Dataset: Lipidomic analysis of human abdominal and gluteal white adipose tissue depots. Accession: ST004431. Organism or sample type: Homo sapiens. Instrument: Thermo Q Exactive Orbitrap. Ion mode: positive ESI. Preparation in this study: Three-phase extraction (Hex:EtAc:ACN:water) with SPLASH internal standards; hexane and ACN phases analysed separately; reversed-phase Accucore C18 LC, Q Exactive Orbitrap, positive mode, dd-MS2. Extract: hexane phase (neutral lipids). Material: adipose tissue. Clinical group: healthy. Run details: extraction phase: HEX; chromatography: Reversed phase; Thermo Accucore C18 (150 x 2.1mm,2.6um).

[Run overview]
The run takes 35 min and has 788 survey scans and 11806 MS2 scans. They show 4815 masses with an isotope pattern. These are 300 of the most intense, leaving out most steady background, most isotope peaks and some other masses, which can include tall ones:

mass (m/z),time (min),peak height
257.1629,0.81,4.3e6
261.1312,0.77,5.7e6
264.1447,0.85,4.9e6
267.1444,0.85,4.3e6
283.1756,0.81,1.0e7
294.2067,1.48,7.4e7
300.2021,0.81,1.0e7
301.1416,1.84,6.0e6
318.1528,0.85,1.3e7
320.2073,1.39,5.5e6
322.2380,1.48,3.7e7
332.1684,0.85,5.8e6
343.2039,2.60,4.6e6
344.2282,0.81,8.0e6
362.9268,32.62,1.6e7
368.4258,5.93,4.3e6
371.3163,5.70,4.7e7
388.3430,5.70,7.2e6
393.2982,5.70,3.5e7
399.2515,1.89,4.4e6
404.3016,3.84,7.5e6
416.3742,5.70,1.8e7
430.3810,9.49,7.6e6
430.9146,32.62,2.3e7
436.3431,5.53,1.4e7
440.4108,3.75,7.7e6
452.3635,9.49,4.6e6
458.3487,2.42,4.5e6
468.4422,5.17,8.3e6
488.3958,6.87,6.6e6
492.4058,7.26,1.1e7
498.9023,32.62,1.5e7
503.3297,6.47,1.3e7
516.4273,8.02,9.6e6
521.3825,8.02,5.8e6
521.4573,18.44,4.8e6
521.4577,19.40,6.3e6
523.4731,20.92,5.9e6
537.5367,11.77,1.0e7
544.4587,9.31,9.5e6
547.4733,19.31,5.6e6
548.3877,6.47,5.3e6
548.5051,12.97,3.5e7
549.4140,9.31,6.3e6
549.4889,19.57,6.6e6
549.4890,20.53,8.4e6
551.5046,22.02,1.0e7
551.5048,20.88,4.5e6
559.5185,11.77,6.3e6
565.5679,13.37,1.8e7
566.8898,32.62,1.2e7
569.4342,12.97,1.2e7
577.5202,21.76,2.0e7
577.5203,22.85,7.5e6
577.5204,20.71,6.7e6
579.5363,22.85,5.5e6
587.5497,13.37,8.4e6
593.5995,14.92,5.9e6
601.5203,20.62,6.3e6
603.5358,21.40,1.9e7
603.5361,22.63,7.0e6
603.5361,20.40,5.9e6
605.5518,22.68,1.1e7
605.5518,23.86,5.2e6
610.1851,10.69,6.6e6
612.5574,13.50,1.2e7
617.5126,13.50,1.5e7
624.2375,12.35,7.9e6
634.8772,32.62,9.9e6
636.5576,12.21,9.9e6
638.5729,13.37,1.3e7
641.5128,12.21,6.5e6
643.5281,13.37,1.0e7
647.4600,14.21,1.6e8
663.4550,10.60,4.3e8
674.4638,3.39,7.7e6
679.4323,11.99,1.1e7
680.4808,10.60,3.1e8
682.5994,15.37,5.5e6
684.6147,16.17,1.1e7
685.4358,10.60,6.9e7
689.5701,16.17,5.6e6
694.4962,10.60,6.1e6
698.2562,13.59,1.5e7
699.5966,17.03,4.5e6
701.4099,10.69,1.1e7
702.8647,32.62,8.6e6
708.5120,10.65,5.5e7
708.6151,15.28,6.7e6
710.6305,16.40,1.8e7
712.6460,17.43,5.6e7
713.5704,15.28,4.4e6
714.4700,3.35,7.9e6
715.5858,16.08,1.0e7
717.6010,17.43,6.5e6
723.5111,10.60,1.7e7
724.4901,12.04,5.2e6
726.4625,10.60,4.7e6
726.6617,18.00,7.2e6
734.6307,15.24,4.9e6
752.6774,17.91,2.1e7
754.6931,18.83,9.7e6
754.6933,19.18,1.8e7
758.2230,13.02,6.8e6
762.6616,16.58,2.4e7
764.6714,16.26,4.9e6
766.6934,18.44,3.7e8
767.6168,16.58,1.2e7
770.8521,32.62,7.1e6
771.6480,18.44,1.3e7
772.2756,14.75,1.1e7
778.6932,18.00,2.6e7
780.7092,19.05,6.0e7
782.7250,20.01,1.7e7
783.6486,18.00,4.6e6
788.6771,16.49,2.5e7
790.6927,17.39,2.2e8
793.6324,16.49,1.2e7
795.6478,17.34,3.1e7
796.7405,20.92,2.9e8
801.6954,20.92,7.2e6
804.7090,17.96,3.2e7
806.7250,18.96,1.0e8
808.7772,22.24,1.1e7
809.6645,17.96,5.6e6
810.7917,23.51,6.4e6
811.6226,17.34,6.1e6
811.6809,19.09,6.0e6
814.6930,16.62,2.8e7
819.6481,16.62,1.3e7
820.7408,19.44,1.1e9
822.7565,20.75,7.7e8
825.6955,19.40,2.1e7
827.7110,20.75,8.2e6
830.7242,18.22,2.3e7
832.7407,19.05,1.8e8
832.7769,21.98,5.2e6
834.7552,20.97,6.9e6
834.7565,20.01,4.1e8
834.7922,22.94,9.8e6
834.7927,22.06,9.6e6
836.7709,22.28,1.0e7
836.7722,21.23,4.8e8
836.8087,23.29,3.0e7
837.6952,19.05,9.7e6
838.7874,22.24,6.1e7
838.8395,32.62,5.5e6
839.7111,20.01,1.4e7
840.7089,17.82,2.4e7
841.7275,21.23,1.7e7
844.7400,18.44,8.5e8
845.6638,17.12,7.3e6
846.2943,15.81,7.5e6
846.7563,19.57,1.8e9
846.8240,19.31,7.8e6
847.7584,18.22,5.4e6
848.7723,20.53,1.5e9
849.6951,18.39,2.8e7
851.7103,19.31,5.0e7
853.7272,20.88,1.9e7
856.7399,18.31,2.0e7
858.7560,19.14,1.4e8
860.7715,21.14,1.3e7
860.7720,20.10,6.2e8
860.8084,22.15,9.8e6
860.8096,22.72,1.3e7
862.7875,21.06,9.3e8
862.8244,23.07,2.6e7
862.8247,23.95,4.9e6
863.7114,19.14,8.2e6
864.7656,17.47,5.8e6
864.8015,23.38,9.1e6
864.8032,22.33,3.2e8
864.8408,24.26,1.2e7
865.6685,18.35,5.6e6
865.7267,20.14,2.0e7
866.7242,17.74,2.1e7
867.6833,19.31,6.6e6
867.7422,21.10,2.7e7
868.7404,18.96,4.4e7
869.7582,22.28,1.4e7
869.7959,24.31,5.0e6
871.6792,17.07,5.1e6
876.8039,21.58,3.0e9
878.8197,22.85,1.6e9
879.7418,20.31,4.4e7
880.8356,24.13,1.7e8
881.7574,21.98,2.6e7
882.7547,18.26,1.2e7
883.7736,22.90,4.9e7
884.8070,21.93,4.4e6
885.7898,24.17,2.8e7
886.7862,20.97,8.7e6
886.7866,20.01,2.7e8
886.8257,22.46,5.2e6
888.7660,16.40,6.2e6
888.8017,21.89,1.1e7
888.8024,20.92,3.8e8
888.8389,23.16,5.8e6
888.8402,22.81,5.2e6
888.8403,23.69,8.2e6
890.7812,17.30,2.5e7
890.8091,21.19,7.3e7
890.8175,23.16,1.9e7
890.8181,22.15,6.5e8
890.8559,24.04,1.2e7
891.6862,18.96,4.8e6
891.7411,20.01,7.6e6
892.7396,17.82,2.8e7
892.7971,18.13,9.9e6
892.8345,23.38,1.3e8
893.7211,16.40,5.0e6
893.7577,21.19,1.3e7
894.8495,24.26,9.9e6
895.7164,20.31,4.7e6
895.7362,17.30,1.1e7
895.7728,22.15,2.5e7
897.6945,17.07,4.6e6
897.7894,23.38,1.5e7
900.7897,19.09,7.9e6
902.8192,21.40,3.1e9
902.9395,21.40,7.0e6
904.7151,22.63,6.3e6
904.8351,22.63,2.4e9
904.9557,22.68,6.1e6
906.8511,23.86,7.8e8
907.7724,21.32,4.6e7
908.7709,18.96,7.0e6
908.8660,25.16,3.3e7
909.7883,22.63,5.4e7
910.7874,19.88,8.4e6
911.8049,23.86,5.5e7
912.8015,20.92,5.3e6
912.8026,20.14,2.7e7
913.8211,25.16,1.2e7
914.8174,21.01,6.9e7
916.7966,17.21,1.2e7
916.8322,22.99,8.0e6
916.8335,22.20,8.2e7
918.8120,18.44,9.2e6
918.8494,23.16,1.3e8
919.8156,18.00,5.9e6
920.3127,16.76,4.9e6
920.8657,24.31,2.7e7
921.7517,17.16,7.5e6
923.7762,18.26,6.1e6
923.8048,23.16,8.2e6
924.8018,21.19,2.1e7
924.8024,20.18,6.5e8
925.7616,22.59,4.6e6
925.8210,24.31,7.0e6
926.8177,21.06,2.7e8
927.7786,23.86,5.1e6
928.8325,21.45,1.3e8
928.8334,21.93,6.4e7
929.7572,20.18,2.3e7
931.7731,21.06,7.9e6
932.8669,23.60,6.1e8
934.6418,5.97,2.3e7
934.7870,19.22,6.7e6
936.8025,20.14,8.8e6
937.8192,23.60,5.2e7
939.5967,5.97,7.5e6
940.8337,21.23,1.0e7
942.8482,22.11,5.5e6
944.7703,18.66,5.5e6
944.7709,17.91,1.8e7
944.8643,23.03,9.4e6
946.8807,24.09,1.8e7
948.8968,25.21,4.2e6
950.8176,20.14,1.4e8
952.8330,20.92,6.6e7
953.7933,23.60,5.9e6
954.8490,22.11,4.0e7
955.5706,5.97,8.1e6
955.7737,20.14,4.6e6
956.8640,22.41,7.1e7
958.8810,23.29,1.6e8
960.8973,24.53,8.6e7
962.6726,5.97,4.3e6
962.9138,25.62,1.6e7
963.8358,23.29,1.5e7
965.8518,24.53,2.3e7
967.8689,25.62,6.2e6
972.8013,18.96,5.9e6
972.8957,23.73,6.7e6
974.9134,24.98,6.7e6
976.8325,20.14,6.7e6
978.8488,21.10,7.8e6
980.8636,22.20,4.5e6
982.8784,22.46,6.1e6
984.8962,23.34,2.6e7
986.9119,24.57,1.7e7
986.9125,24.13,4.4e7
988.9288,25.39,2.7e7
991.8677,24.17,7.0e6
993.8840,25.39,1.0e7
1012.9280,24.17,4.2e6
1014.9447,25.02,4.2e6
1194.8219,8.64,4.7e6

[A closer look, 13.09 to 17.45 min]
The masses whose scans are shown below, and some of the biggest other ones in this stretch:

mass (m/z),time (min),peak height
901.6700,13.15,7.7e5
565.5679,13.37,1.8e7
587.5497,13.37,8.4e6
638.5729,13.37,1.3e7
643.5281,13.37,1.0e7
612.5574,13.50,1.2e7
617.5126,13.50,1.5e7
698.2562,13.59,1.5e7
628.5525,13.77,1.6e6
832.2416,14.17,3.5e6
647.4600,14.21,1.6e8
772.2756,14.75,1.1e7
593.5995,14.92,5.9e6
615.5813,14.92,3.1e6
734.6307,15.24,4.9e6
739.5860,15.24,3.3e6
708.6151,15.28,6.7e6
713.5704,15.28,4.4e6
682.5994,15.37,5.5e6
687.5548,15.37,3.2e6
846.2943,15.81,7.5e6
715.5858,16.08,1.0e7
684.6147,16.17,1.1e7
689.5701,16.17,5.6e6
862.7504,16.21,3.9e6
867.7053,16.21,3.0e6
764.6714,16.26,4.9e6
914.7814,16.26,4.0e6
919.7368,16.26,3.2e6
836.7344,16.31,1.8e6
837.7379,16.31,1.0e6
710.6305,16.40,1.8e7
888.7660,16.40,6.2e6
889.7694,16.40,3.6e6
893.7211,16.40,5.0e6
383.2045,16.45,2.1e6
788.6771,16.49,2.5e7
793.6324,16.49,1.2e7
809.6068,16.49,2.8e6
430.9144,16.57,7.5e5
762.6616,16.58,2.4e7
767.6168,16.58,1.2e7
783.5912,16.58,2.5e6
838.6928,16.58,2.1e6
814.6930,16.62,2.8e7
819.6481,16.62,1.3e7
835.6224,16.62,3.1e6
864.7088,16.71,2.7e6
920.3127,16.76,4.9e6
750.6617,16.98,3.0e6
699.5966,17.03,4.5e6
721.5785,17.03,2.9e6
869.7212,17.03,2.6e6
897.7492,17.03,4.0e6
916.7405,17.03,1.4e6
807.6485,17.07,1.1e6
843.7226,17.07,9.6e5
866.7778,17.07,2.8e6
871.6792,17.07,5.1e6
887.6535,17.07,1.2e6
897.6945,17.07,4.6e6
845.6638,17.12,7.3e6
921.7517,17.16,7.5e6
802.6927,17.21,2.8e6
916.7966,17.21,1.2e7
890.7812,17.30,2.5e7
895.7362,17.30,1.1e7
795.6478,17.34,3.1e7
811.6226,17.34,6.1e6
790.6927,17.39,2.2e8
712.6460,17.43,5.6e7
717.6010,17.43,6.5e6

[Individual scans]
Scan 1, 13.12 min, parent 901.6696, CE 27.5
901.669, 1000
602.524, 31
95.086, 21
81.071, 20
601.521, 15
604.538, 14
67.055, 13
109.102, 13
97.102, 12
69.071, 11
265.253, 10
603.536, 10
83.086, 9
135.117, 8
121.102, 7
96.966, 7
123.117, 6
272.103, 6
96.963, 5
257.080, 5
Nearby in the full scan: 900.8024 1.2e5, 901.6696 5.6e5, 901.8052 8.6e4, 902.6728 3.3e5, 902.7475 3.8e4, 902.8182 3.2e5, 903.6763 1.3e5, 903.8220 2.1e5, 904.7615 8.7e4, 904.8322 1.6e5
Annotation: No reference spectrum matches. No formula scored well. Fragments with one fitting formula: 109.102 C8H13+, 97.102 C7H13+, 95.086 C7H11+, 83.086 C6H11+, 81.071 C6H9+, 67.055 C5H7+.

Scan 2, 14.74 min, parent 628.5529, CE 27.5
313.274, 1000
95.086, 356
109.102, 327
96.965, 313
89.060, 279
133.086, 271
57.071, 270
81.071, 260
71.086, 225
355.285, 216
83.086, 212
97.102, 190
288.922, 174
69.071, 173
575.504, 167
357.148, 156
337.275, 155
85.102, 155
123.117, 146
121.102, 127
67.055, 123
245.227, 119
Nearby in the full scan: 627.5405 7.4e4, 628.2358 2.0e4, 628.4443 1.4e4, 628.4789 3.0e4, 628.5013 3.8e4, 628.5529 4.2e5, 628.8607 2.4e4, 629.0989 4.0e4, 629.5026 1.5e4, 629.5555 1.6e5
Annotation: Composition C37H74NO6+; not identified further. Likely class: Glycerolipids.
Annotated peaks: m/z 57.071 C4H9+; m/z 67.055 C5H7+; m/z 69.071 C5H9+; m/z 71.086 C5H11+; m/z 81.071 C6H9+; m/z 83.086 C6H11+; m/z 85.102 C6H13+; m/z 95.086 C7H11+; m/z 97.102 C7H13+; m/z 109.102 C8H13+; m/z 245.227 C18H29+; m/z 337.275 C21H37O3+; m/z 355.285 C21H39O4+

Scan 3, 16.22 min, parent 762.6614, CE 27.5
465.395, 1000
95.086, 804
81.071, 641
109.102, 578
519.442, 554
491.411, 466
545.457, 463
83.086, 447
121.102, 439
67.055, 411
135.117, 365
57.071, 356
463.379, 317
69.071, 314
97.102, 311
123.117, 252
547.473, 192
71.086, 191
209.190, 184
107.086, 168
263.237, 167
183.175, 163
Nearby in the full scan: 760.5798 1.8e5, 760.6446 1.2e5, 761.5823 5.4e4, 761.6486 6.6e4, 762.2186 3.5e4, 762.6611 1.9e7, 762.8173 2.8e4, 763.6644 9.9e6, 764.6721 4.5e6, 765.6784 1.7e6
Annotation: triacylglycerol; TG 44:3; C47H84O6; [M+NH4]+.
Annotated peaks: m/z 57.071 C4H9+; m/z 67.055 C5H7+; m/z 69.071 C5H9+; m/z 71.086 C5H11+; m/z 81.071 C6H9+; m/z 83.086 C6H11+; m/z 95.086 C7H11+; m/z 97.102 C7H13+; m/z 107.086 C8H11+; m/z 109.102 C8H13+; m/z 183.175 C12H23O+; m/z 209.190 C14H25O+; m/z 263.237 C18H31O+; m/z 463.379 C29H51O4+; m/z 465.395 C29H53O4+; m/z 491.411 C31H55O4+; m/z 519.442 C33H59O4+; m/z 545.457 C35H61O4+; m/z 547.473 C35H63O4+

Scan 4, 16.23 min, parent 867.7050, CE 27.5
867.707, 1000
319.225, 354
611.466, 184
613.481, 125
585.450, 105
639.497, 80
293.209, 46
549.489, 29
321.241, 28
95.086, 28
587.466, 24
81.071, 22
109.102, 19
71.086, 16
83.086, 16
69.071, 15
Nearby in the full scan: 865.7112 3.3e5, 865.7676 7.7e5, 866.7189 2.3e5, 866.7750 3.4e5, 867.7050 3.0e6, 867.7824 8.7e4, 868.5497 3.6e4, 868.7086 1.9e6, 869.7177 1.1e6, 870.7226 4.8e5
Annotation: Best ion formula, uncertain: C53H96NaO7+.
Annotated peaks: m/z 69.071 C5H9+; m/z 71.086 C5H11+; m/z 81.071 C6H9+; m/z 83.086 C6H11+; m/z 95.086 C7H11+; m/z 109.102 C8H13+; m/z 293.209 C16H30NaO3+; m/z 319.225 C18H32NaO3+; m/z 321.241 C18H34NaO3+; m/z 585.450 C35H62NaO5+; m/z 587.466 C35H64NaO5+; m/z 611.466 C37H64NaO5+; m/z 613.481 C37H66NaO5+; m/z 639.497 C39H68NaO5+; m/z 867.707 C53H96NaO7+ precursor

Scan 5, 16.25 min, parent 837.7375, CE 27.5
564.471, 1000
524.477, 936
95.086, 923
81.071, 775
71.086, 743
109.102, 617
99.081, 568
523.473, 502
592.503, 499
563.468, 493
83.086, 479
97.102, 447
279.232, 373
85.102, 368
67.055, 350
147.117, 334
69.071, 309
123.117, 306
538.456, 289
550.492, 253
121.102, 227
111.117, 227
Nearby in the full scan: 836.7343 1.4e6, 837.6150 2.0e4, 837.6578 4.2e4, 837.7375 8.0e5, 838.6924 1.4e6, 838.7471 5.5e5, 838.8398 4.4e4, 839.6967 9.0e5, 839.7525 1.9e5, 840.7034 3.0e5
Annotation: Best ion formula, uncertain: C51H98NO7+. Likely class: Glycerolipids. What was isolated is the M+1 isotope of that ion.

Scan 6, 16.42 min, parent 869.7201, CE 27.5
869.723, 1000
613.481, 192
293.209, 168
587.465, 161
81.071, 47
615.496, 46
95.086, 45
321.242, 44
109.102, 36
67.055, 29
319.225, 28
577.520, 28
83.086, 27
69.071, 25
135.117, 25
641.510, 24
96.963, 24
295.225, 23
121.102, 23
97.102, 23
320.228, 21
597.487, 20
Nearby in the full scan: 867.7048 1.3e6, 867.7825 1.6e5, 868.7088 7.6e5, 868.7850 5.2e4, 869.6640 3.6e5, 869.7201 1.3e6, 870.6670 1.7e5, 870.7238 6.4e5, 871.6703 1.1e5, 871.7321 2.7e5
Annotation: Composition C53H98NaO7+; not identified further.
Annotated peaks: m/z 67.055 C5H7+; m/z 69.071 C5H9+; m/z 81.071 C6H9+; m/z 83.086 C6H11+; m/z 95.086 C7H11+; m/z 97.102 C7H13+; m/z 109.102 C8H13+; m/z 293.209 C16H30NaO3+; m/z 295.225 C16H32NaO3+; m/z 321.242 C18H34NaO3+; m/z 577.520 C35H70NaO4+; m/z 597.487 C37H66NaO4+; m/z 869.723 C53H98NaO7+ precursor

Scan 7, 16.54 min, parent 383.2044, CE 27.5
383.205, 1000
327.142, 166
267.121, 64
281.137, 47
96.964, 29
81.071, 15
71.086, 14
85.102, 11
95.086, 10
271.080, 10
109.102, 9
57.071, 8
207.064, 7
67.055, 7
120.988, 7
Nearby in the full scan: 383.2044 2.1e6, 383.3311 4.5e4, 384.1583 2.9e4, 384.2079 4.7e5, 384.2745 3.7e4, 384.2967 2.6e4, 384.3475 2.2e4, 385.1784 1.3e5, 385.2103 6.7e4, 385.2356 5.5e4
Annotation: Likely Tributyl citrate, CCCCOC(=O)CC(O)(CC(=O)OCCCC)C(=O)OCCCC (C18H32O7, [M+Na]+).
Chance of each structure for C18H32O7 [M+Na]+: 0.87 Tributyl citrate, CCCCOC(=O)CC(O)(CC(=O)OCCCC)C(=O)OCCCC; 0.06 tris(2-methylpropyl) 2-hydroxypropane-1,2,3-tricarboxylate, CC(C)COC(=O)CC(O)(CC(=O)OCC(C)C)C(=O)OCC(C)C; 0.07 something else
Annotated peaks: m/z 57.071 C4H9+ from *CCCC; m/z 67.055 C5H7+; m/z 71.086 C5H11+; m/z 81.071 C6H9+; m/z 85.102 C6H13+; m/z 95.086 C7H11+; m/z 109.102 C8H13+; m/z 207.064 C9H12NaO4+; m/z 267.121 C12H20NaO5+; m/z 271.080 C10H16NaO7+; m/z 281.137 C13H22NaO5+; m/z 327.142 C14H24NaO7+ loss of C4H8; m/z 383.205 C18H32NaO7+ precursor

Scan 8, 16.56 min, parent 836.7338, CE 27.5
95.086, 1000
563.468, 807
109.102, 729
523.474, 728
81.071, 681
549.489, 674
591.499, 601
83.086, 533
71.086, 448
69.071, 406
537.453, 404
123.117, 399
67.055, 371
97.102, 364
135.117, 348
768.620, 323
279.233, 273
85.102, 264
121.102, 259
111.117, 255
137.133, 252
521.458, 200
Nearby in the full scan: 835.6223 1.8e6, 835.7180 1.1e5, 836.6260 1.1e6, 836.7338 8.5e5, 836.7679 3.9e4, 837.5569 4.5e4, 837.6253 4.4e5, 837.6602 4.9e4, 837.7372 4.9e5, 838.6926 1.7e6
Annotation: Best ion formula, uncertain: C51H98NO7+. The spectrum may be mixed.
Annotated peaks: m/z 67.055 C5H7+; m/z 69.071 C5H9+; m/z 71.086 C5H11+; m/z 81.071 C6H9+; m/z 83.086 C6H11+; m/z 85.102 C6H13+; m/z 95.086 C7H11+; m/z 97.102 C7H13+; m/z 109.102 C8H13+; m/z 111.117 C8H15+; m/z 137.133 C10H17+; m/z 279.233 C18H31O2+; m/z 521.458 C33H61O4+; m/z 523.474 C33H63O4+; m/z 537.453 C33H61O5+; m/z 549.489 C35H65O4+; m/z 563.468 C35H63O5+

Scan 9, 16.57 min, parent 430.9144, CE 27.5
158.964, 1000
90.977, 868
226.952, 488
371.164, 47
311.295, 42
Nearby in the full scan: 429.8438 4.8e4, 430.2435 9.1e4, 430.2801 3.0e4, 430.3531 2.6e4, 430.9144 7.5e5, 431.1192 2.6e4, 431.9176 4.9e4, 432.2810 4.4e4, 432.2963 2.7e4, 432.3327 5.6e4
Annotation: Likely salt cluster ion.

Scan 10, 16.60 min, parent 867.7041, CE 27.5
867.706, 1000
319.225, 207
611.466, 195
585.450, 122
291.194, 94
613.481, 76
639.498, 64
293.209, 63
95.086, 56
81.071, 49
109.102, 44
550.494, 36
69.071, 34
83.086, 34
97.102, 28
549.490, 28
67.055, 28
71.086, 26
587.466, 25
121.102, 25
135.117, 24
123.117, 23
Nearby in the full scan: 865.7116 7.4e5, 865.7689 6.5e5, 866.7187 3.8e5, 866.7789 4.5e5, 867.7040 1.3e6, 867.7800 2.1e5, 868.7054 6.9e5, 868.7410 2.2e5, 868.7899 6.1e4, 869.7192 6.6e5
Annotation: Best ion formula, uncertain: C53H96NaO7+.
Annotated peaks: m/z 67.055 C5H7+; m/z 69.071 C5H9+; m/z 71.086 C5H11+; m/z 81.071 C6H9+; m/z 83.086 C6H11+; m/z 95.086 C7H11+; m/z 97.102 C7H13+; m/z 109.102 C8H13+; m/z 291.194 C16H28NaO3+; m/z 319.225 C18H32NaO3+; m/z 585.450 C35H62NaO5+; m/z 587.466 C35H64NaO5+; m/z 611.466 C37H64NaO5+; m/z 613.481 C37H66NaO5+; m/z 639.498 C39H68NaO5+; m/z 867.706 C53H96NaO7+ precursor

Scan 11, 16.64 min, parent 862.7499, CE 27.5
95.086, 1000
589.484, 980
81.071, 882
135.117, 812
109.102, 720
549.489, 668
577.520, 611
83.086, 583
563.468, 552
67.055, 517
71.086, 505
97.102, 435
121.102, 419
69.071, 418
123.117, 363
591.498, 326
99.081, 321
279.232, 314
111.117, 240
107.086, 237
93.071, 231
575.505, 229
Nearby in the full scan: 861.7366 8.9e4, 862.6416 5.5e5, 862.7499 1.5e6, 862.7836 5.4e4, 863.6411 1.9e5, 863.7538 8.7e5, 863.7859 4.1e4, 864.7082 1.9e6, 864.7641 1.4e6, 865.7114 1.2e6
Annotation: Best ion formula, uncertain: C53H100NO7+.
Annotated peaks: m/z 67.055 C5H7+; m/z 69.071 C5H9+; m/z 71.086 C5H11+; m/z 81.071 C6H9+; m/z 83.086 C6H11+; m/z 93.071 C7H9+; m/z 95.086 C7H11+; m/z 97.102 C7H13+; m/z 99.081 C6H11O+; m/z 107.086 C8H11+; m/z 109.102 C8H13+; m/z 111.117 C8H15+; m/z 279.232 C18H31O2+; m/z 549.489 C35H65O4+; m/z 563.468 C35H63O5+; m/z 575.505 C37H67O4+; m/z 577.520 C37H69O4+; m/z 589.484 C37H65O5+

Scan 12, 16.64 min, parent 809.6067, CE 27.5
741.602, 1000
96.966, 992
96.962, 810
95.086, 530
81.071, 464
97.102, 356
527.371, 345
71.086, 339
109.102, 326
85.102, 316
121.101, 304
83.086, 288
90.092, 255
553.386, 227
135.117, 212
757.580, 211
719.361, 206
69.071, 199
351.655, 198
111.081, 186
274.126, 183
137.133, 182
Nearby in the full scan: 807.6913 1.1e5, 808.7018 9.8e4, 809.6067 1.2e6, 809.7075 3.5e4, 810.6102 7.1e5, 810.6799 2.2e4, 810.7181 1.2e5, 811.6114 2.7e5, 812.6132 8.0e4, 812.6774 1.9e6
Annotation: Composition C49H86KO6+; not identified further. This ion alone may not settle the call.
Annotated peaks: m/z 69.071 C5H9+; m/z 71.086 C5H11+; m/z 81.071 C6H9+; m/z 83.086 C6H11+; m/z 85.102 C6H13+; m/z 95.086 C7H11+; m/z 97.102 C7H13+; m/z 109.102 C8H13+; m/z 111.081 C7H11O+; m/z 137.133 C10H17+; m/z 757.580 C45H82KO6+ loss of C4H4

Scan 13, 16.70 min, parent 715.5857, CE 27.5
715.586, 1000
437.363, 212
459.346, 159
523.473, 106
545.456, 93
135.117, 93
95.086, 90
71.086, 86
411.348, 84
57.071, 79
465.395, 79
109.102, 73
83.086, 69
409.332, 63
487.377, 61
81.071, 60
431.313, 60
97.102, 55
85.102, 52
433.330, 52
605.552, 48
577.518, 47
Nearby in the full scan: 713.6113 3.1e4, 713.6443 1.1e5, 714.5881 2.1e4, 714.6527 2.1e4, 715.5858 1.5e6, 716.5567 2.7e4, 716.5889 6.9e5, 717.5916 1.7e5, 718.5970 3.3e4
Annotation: C43H80NaO6+; most likely C43H80O6 as [M+Na]+. No structure assigned.
Annotated peaks: m/z 57.071 C4H9+; m/z 71.086 C5H11+; m/z 81.071 C6H9+; m/z 83.086 C6H11+; m/z 85.102 C6H13+; m/z 95.086 C7H11+; m/z 97.102 C7H13+; m/z 109.102 C8H13+; m/z 411.348 C25H47O4+; m/z 433.330 C25H46NaO4+; m/z 459.346 C27H48NaO4+; m/z 487.377 C29H52NaO4+; m/z 545.456 C33H62NaO4+; m/z 577.518 C35H70NaO4+; m/z 715.586 C43H80NaO6+ precursor

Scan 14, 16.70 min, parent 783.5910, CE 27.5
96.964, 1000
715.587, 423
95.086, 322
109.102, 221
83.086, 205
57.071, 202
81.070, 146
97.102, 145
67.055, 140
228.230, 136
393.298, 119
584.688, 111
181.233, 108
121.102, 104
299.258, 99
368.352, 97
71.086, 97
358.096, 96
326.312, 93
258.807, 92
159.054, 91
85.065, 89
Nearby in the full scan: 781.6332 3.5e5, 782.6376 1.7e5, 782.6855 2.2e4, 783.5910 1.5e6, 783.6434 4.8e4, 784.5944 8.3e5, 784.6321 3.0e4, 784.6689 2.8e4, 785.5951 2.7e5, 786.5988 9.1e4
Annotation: This mass peaks at the same time as that of scan 3, and together they fit one molecule, C47H84O6, as [M+NH4]+ there and [M+K]+ here. The ion is then C47H84KO6+.

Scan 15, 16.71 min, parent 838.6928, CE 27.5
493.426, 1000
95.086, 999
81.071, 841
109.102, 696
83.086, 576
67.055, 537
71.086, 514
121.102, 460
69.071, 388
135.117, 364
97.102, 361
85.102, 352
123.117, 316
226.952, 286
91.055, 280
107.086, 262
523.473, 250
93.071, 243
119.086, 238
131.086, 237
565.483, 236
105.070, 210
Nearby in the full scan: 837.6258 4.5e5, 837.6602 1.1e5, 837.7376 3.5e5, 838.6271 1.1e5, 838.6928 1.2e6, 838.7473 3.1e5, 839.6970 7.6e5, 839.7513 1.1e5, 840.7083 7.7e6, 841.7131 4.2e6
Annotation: C53H92NO6+; most likely C53H88O6 as [M+NH4]+. No structure assigned.
Annotated peaks: m/z 67.055 C5H7+; m/z 69.071 C5H9+; m/z 71.086 C5H11+; m/z 81.071 C6H9+; m/z 83.086 C6H11+; m/z 85.102 C6H13+; m/z 91.055 C7H7+; m/z 93.071 C7H9+; m/z 95.086 C7H11+; m/z 97.102 C7H13+; m/z 105.070 C8H9+; m/z 107.086 C8H11+; m/z 109.102 C8H13+; m/z 119.086 C9H11+; m/z 131.086 C10H11+; m/z 493.426 C31H57O4+; m/z 523.473 C33H63O4+

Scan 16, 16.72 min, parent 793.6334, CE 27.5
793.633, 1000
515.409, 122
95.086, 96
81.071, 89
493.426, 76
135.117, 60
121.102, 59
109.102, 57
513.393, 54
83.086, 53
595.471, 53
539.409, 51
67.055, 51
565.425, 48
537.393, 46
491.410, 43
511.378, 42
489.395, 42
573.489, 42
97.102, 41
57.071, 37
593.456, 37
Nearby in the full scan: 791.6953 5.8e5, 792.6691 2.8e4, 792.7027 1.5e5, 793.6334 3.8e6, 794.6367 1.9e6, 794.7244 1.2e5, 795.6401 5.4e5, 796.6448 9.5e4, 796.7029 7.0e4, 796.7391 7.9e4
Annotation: Appears at about the same time as scan 12, and together they fit one molecule, C49H86O6, as [M+K]+ there and [M+Na]+ here. So this ion is probably C49H86NaO6+.
Annotated peaks: m/z 57.071 C4H9+; m/z 67.055 C5H7+; m/z 81.071 C6H9+; m/z 83.086 C6H11+; m/z 95.086 C7H11+; m/z 97.102 C7H13+; m/z 109.102 C8H13+; m/z 511.378 C31H52NaO4+; m/z 513.393 C31H54NaO4+; m/z 515.409 C31H56NaO4+; m/z 537.393 C33H54NaO4+; m/z 539.409 C33H56NaO4+; m/z 565.425 C35H58NaO4+; m/z 593.456 C37H62NaO4+; m/z 595.471 C37H64NaO4+; m/z 793.633 C49H86NaO6+ precursor

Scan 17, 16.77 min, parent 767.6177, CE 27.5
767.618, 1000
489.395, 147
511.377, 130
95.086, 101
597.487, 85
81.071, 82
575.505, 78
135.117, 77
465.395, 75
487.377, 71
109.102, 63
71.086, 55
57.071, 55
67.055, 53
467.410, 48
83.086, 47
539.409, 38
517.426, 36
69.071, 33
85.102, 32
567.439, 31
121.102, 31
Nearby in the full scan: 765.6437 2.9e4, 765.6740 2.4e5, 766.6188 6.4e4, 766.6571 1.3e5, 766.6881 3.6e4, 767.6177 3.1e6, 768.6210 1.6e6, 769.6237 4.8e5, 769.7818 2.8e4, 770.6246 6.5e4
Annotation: This mass peaks at the same time as that of scan 3, and together they fit one molecule, C47H84O6, as [M+NH4]+ there and [M+Na]+ here. So this ion is probably C47H84NaO6+.
Annotated peaks: m/z 57.071 C4H9+; m/z 67.055 C5H7+; m/z 69.071 C5H9+; m/z 71.086 C5H11+; m/z 81.071 C6H9+; m/z 83.086 C6H11+; m/z 85.102 C6H13+; m/z 95.086 C7H11+; m/z 109.102 C8H13+; m/z 467.410 C27H56NaO4+; m/z 487.377 C29H52NaO4+; m/z 511.377 C31H52NaO4+; m/z 539.409 C33H56NaO4+; m/z 597.487 C37H66NaO4+; m/z 767.618 C47H84NaO6+ precursor

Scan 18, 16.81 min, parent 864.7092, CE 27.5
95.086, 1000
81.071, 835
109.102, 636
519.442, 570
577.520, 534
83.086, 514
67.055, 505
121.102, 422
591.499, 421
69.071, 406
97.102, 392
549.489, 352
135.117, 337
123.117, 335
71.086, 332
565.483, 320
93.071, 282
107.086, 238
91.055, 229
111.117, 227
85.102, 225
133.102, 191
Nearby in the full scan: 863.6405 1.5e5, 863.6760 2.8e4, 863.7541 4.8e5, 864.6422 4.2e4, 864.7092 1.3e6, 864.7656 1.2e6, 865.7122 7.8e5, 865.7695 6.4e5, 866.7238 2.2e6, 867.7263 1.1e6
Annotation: Best ion formula, uncertain: C55H94NO6+.
Annotated peaks: m/z 67.055 C5H7+; m/z 69.071 C5H9+; m/z 71.086 C5H11+; m/z 81.071 C6H9+; m/z 83.086 C6H11+; m/z 85.102 C6H13+; m/z 91.055 C7H7+; m/z 93.071 C7H9+; m/z 95.086 C7H11+; m/z 97.102 C7H13+; m/z 107.086 C8H11+; m/z 109.102 C8H13+; m/z 111.117 C8H15+; m/z 133.102 C10H13+; m/z 519.442 C33H59O4+; m/z 549.489 C35H65O4+; m/z 577.520 C37H69O4+

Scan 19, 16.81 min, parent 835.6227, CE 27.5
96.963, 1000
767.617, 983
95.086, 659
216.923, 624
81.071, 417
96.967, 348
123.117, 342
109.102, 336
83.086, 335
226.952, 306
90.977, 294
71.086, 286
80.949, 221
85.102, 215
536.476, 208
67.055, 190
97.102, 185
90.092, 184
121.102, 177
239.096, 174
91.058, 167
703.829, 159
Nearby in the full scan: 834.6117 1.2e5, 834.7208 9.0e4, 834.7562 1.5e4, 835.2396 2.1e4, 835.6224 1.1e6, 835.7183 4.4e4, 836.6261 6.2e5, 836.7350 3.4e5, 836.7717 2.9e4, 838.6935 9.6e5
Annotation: Composition C51H88KO6+; not identified further. This ion alone may not settle the call.

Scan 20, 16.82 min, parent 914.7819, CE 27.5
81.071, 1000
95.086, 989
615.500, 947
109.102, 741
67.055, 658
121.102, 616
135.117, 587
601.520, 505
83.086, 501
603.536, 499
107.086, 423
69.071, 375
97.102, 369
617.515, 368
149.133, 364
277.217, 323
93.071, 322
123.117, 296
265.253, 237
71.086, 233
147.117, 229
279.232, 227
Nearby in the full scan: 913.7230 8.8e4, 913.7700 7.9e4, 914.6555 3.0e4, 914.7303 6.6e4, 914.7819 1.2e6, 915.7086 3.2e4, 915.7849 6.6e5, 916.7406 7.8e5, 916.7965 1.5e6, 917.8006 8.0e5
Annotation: Best ion formula, uncertain: C57H104NO7+.
Annotated peaks: m/z 67.055 C5H7+; m/z 69.071 C5H9+; m/z 71.086 C5H11+; m/z 81.071 C6H9+; m/z 83.086 C6H11+; m/z 93.071 C7H9+; m/z 95.086 C7H11+; m/z 97.102 C7H13+; m/z 107.086 C8H11+; m/z 109.102 C8H13+; m/z 147.117 C11H15+; m/z 265.253 C18H33O+; m/z 277.217 C18H29O2+; m/z 279.232 C18H31O2+; m/z 601.520 C39H69O4+; m/z 603.536 C39H71O4+; m/z 615.500 C39H67O5+; m/z 617.515 C39H69O5+

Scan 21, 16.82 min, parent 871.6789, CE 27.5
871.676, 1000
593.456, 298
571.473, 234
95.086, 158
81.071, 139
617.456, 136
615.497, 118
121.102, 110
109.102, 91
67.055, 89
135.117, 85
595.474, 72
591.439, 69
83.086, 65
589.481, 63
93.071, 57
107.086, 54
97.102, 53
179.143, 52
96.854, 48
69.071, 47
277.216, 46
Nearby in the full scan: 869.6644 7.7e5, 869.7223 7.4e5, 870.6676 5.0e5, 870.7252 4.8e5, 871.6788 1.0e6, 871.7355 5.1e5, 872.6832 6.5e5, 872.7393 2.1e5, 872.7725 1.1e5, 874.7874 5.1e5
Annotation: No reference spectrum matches. No formula scored well. Fragments with one fitting formula: 109.102 C8H13+, 107.086 C8H11+, 97.102 C7H13+, 95.086 C7H11+, 93.071 C7H9+, 83.086 C6H11+, 81.071 C6H9+, 69.071 C5H9+, 67.055 C5H7+.

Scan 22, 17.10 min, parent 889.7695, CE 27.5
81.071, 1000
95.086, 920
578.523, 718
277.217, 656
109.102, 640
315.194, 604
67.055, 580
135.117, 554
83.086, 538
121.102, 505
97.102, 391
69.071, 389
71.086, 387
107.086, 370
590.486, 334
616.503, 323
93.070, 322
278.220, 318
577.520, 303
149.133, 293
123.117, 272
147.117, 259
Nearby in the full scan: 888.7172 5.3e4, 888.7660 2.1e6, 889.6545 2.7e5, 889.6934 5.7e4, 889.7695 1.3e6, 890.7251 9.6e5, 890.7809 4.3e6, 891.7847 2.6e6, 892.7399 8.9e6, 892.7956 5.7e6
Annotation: Best ion formula, uncertain: C55H102NO7+.

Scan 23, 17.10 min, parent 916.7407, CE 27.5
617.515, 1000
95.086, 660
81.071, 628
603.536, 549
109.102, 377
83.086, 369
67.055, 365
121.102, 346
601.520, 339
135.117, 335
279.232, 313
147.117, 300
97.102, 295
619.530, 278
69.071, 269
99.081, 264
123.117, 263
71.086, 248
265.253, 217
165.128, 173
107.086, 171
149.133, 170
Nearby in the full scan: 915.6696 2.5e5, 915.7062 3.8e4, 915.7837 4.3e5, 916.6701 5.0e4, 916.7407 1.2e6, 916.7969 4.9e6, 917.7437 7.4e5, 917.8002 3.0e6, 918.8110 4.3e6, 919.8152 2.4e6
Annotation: Best ion formula, uncertain: C59H98NO6+. The spectrum may be mixed.
Annotated peaks: m/z 67.055 C5H7+; m/z 69.071 C5H9+; m/z 71.086 C5H11+; m/z 81.071 C6H9+; m/z 83.086 C6H11+; m/z 95.086 C7H11+; m/z 97.102 C7H13+; m/z 99.081 C6H11O+; m/z 107.086 C8H11+; m/z 109.102 C8H13+; m/z 147.117 C11H15+; m/z 165.128 C11H17O+; m/z 603.536 C39H71O4+

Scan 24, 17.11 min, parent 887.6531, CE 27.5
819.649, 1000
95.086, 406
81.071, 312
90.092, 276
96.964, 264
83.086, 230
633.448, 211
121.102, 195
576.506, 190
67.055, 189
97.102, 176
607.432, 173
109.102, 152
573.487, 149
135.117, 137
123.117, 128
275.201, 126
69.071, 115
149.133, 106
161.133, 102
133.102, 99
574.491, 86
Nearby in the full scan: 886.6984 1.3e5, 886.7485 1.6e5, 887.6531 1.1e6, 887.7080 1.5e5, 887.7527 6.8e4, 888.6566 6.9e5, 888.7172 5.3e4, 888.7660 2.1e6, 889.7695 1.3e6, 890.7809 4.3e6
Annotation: Composition C55H92KO6+; not identified further. Likely class: Glycerolipids. This ion alone may not settle the call.
Annotated peaks: m/z 67.055 C5H7+; m/z 69.071 C5H9+; m/z 81.071 C6H9+; m/z 83.086 C6H11+; m/z 95.086 C7H11+; m/z 97.102 C7H13+; m/z 109.102 C8H13+; m/z 133.102 C10H13+; m/z 161.133 C12H17+; m/z 275.201 C18H27O2+; m/z 576.506 C39H69K+•

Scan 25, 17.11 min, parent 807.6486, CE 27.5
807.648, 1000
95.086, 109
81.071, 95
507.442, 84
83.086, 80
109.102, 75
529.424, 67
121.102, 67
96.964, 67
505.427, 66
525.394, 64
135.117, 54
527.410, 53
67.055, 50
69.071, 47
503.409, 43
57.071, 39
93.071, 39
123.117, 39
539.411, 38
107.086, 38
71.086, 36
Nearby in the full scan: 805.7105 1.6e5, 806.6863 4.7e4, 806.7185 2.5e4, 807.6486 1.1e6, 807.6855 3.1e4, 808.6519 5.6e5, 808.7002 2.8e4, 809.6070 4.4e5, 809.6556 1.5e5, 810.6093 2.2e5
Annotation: Best ion formula, uncertain: C50H88NaO6+.
Annotated peaks: m/z 57.071 C4H9+; m/z 67.055 C5H7+; m/z 69.071 C5H9+; m/z 71.086 C5H11+; m/z 81.071 C6H9+; m/z 83.086 C6H11+; m/z 93.071 C7H9+; m/z 95.086 C7H11+; m/z 107.086 C8H11+; m/z 109.102 C8H13+; m/z 503.409 C30H56NaO4+; m/z 525.394 C32H54NaO4+; m/z 527.410 C32H56NaO4+; m/z 529.424 C32H58NaO4+; m/z 807.648 C50H88NaO6+ precursor

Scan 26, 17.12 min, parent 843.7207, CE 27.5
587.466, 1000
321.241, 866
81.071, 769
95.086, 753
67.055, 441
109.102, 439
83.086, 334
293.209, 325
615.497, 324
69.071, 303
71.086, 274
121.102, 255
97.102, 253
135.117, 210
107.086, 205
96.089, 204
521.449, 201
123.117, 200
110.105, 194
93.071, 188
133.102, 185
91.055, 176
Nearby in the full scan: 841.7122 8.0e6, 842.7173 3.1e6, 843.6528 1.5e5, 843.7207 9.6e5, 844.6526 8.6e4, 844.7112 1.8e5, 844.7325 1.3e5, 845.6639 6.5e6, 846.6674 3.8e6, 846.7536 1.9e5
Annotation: Best ion formula, uncertain: C52H95N2O6+. This ion alone may not settle the call.
Annotated peaks: m/z 67.055 C5H7+; m/z 69.071 C5H9+; m/z 71.086 C5H11+; m/z 81.071 C6H9+; m/z 83.086 C6H11+; m/z 91.055 C7H7+; m/z 93.071 C7H9+; m/z 95.086 C7H11+; m/z 97.102 C7H13+; m/z 107.086 C8H11+; m/z 109.102 C8H13+; m/z 133.102 C10H13+; m/z 293.209 C13H29N2O5+; m/z 321.241 C15H33N2O5+

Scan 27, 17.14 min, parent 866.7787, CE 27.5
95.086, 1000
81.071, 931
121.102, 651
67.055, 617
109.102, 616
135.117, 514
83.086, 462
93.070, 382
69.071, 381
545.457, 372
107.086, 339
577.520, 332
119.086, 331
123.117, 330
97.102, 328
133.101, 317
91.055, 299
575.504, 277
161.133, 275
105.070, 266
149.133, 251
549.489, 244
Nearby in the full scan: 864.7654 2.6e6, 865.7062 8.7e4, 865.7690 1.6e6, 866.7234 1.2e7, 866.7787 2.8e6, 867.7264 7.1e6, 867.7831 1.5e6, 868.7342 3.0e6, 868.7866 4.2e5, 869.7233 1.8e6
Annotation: Best ion formula, uncertain: C53H104NO7+. The spectrum may be mixed.
Annotated peaks: m/z 67.055 C5H7+; m/z 69.071 C5H9+; m/z 81.071 C6H9+; m/z 83.086 C6H11+; m/z 91.055 C7H7+; m/z 93.070 C7H9+; m/z 95.086 C7H11+; m/z 97.102 C7H13+; m/z 105.070 C8H9+; m/z 107.086 C8H11+; m/z 109.102 C8H13+; m/z 119.086 C9H11+; m/z 133.101 C10H13+; m/z 161.133 C12H17+; m/z 549.489 C35H65O4+

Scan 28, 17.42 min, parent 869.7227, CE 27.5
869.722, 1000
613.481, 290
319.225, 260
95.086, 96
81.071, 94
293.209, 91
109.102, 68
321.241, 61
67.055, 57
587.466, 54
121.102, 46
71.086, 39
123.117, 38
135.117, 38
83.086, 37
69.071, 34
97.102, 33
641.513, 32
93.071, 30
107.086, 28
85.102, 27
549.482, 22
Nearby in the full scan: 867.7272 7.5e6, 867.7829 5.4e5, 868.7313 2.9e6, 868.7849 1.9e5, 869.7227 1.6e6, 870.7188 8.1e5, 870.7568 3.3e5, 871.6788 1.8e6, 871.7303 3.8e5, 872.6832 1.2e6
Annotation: Best ion formula, uncertain: C53H98NaO7+.
Annotated peaks: m/z 67.055 C5H7+; m/z 69.071 C5H9+; m/z 71.086 C5H11+; m/z 81.071 C6H9+; m/z 83.086 C6H11+; m/z 85.102 C6H13+; m/z 93.071 C7H9+; m/z 95.086 C7H11+; m/z 97.102 C7H13+; m/z 107.086 C8H11+; m/z 109.102 C8H13+; m/z 319.225 C18H32NaO3+; m/z 321.241 C18H34NaO3+; m/z 587.466 C35H64NaO5+; m/z 613.481 C37H66NaO5+; m/z 641.513 C39H70NaO5+; m/z 869.722 C53H98NaO7+ precursor

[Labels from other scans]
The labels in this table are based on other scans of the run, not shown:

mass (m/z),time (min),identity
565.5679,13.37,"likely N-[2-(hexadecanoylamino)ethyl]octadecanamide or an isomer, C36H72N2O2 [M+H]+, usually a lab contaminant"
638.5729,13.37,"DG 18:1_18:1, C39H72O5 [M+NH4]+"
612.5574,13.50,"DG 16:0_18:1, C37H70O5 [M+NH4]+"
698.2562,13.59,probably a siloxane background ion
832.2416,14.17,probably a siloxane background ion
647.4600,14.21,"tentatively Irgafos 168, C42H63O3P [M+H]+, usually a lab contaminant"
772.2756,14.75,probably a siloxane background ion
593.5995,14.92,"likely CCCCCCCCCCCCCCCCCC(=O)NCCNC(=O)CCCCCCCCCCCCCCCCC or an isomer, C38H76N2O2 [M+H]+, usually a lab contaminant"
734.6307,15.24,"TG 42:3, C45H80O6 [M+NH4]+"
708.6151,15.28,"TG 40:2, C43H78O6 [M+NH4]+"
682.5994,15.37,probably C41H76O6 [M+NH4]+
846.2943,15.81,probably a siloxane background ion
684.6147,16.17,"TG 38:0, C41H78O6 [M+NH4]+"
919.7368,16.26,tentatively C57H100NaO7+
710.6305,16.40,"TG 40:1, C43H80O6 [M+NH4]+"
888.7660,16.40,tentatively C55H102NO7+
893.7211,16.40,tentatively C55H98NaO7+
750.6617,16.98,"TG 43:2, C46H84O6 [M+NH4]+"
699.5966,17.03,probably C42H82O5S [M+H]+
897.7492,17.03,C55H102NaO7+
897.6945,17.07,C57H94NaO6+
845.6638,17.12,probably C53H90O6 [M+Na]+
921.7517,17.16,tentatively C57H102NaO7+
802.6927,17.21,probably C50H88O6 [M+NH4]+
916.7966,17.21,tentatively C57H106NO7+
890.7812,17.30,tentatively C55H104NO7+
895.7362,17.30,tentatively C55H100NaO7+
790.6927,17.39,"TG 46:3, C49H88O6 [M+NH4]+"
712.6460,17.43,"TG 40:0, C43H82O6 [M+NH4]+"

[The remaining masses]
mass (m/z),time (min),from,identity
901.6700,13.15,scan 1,no label
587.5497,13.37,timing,"probably [M+Na]+ of the molecule that gives 565.5679 (likely N-[2-(hexadecanoylamino)ethyl]octadecanamide or an isomer), usually a lab contaminant"
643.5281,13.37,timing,probably [M+Na]+ of the molecule that gives 638.5729 (DG 18:1_18:1)
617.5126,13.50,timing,probably [M+Na]+ of the molecule that gives 612.5574 (DG 16:0_18:1)
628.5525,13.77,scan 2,C37H74NO6+
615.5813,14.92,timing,"probably [M+Na]+ of the molecule that gives 593.5995 (C38H76N2O2), usually a lab contaminant"
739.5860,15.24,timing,probably [M+Na]+ of the molecule that gives 734.6307 (TG 42:3)
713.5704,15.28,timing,probably [M+Na]+ of the molecule that gives 708.6151 (TG 40:2)
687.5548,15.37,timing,probably [M+Na]+ of the molecule that gives 682.5994 (C41H76O6)
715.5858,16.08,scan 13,probably C43H80O6 [M+Na]+
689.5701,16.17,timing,probably [M+Na]+ of the molecule that gives 684.6147 (TG 38:0)
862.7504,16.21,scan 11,tentatively C53H100NO7+
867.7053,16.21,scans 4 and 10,tentatively C53H96NaO7+
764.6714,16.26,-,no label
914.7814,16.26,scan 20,tentatively C57H104NO7+
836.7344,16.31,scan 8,tentatively C51H98NO7+ (the spectrum may be mixed)
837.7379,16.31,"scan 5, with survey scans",probably an isotope peak of 836.7344
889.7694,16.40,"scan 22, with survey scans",probably an isotope peak of 888.7660
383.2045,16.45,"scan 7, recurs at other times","likely Tributyl citrate, C18H32O7 [M+Na]+, usually a lab contaminant (perhaps background, or a peak's tail)"
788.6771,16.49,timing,probably [M+NH4]+ of the molecule that gives 809.6068 (C49H86O6)
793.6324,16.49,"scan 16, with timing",probably [M+Na]+ of the molecule that gives 809.6068 (C49H86O6)
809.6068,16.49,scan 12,"probably C49H86KO6+, which with 793.6324 and 788.6771 fits [M+K]+ of C49H86O6"
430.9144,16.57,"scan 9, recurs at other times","probably a salt cluster ion (perhaps background, or a peak's tail)"
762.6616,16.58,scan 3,"TG 44:3, C47H84O6 [M+NH4]+"
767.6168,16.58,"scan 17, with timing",probably [M+Na]+ of the molecule that gives 762.6616 (TG 44:3)
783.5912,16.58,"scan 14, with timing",probably [M+K]+ of the molecule that gives 762.6616 (TG 44:3)
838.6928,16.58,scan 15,probably C53H88O6 [M+NH4]+
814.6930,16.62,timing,probably [M+NH4]+ of the molecule that gives 835.6224 (C51H88O6)
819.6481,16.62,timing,probably [M+Na]+ of the molecule that gives 835.6224 (C51H88O6)
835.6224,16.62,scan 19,"probably C51H88KO6+, which with 819.6481 and 814.6930 fits [M+K]+ of C51H88O6"
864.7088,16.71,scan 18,tentatively C55H94NO6+
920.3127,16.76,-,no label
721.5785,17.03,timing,probably [M+Na]+ of the molecule that gives 699.5966 (C42H82O5S)
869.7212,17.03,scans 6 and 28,C53H98NaO7+
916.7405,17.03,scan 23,tentatively C59H98NO6+ (the spectrum may be mixed)
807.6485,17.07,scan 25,tentatively C50H88NaO6+
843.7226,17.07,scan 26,tentatively C52H95N2O6+
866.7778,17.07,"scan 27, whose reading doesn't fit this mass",no label
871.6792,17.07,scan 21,no label
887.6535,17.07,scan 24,probably C55H92KO6+
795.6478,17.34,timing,probably [M+Na]+ of the molecule that gives 790.6927 (TG 46:3)
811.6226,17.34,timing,probably [M+K]+ of the molecule that gives 790.6927 (TG 46:3)
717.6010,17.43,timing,probably [M+Na]+ of the molecule that gives 712.6460 (TG 40:0)

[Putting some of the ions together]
- At 13.37 min, 2 masses probably come from one molecule, likely N-[2-(hexadecanoylamino)ethyl]octadecanamide or an isomer (C36H72N2O2), usually a lab contaminant: 565.5679 [M+H]+ and 587.5497 [M+Na]+.
- At 13.37 min, 2 masses probably come from one molecule, DG 18:1_18:1 (C39H72O5): 638.5729 [M+NH4]+ and 643.5281 [M+Na]+.
- At 13.50 min, 2 masses probably come from one molecule, DG 16:0_18:1 (C37H70O5): 612.5574 [M+NH4]+ and 617.5126 [M+Na]+.
- At 14.92 min, 2 masses probably come from one molecule, likely CCCCCCCCCCCCCCCCCC(=O)NCCNC(=O)CCCCCCCCCCCCCCCCC or an isomer (C38H76N2O2), usually a lab contaminant: 593.5995 [M+H]+ and 615.5813 [M+Na]+.
- At 15.24 min, 2 masses probably come from one molecule, TG 42:3 (C45H80O6): 734.6307 [M+NH4]+ and 739.5860 [M+Na]+.
- At 15.28 min, 2 masses probably come from one molecule, TG 40:2 (C43H78O6): 708.6151 [M+NH4]+ and 713.5704 [M+Na]+.
- At 15.37 min, 2 masses probably come from one molecule, C41H76O6: 682.5994 [M+NH4]+ and 687.5548 [M+Na]+.
- At 16.17 min, 2 masses probably come from one molecule, TG 38:0 (C41H78O6): 684.6147 [M+NH4]+ and 689.5701 [M+Na]+.
- At 16.49 min, 3 masses probably come from one molecule, C49H86O6: 809.6068 [M+K]+, 793.6324 [M+Na]+ and 788.6771 [M+NH4]+.
- At 16.58 min, 3 masses probably come from one molecule, TG 44:3 (C47H84O6): 762.6616 [M+NH4]+, 767.6168 [M+Na]+ and 783.5912 [M+K]+.
- At 16.62 min, 3 masses probably come from one molecule, C51H88O6: 835.6224 [M+K]+, 819.6481 [M+Na]+ and 814.6930 [M+NH4]+.
- At 17.03 min, 2 masses probably come from one molecule, C42H82O5S: 699.5966 [M+H]+ and 721.5785 [M+Na]+.
- At 17.39 min, 3 masses probably come from one molecule, TG 46:3 (C49H88O6): 790.6927 [M+NH4]+, 795.6478 [M+Na]+ and 811.6226 [M+K]+.
- At 17.43 min, 2 masses probably come from one molecule, TG 40:0 (C43H82O6): 712.6460 [M+NH4]+ and 717.6010 [M+Na]+.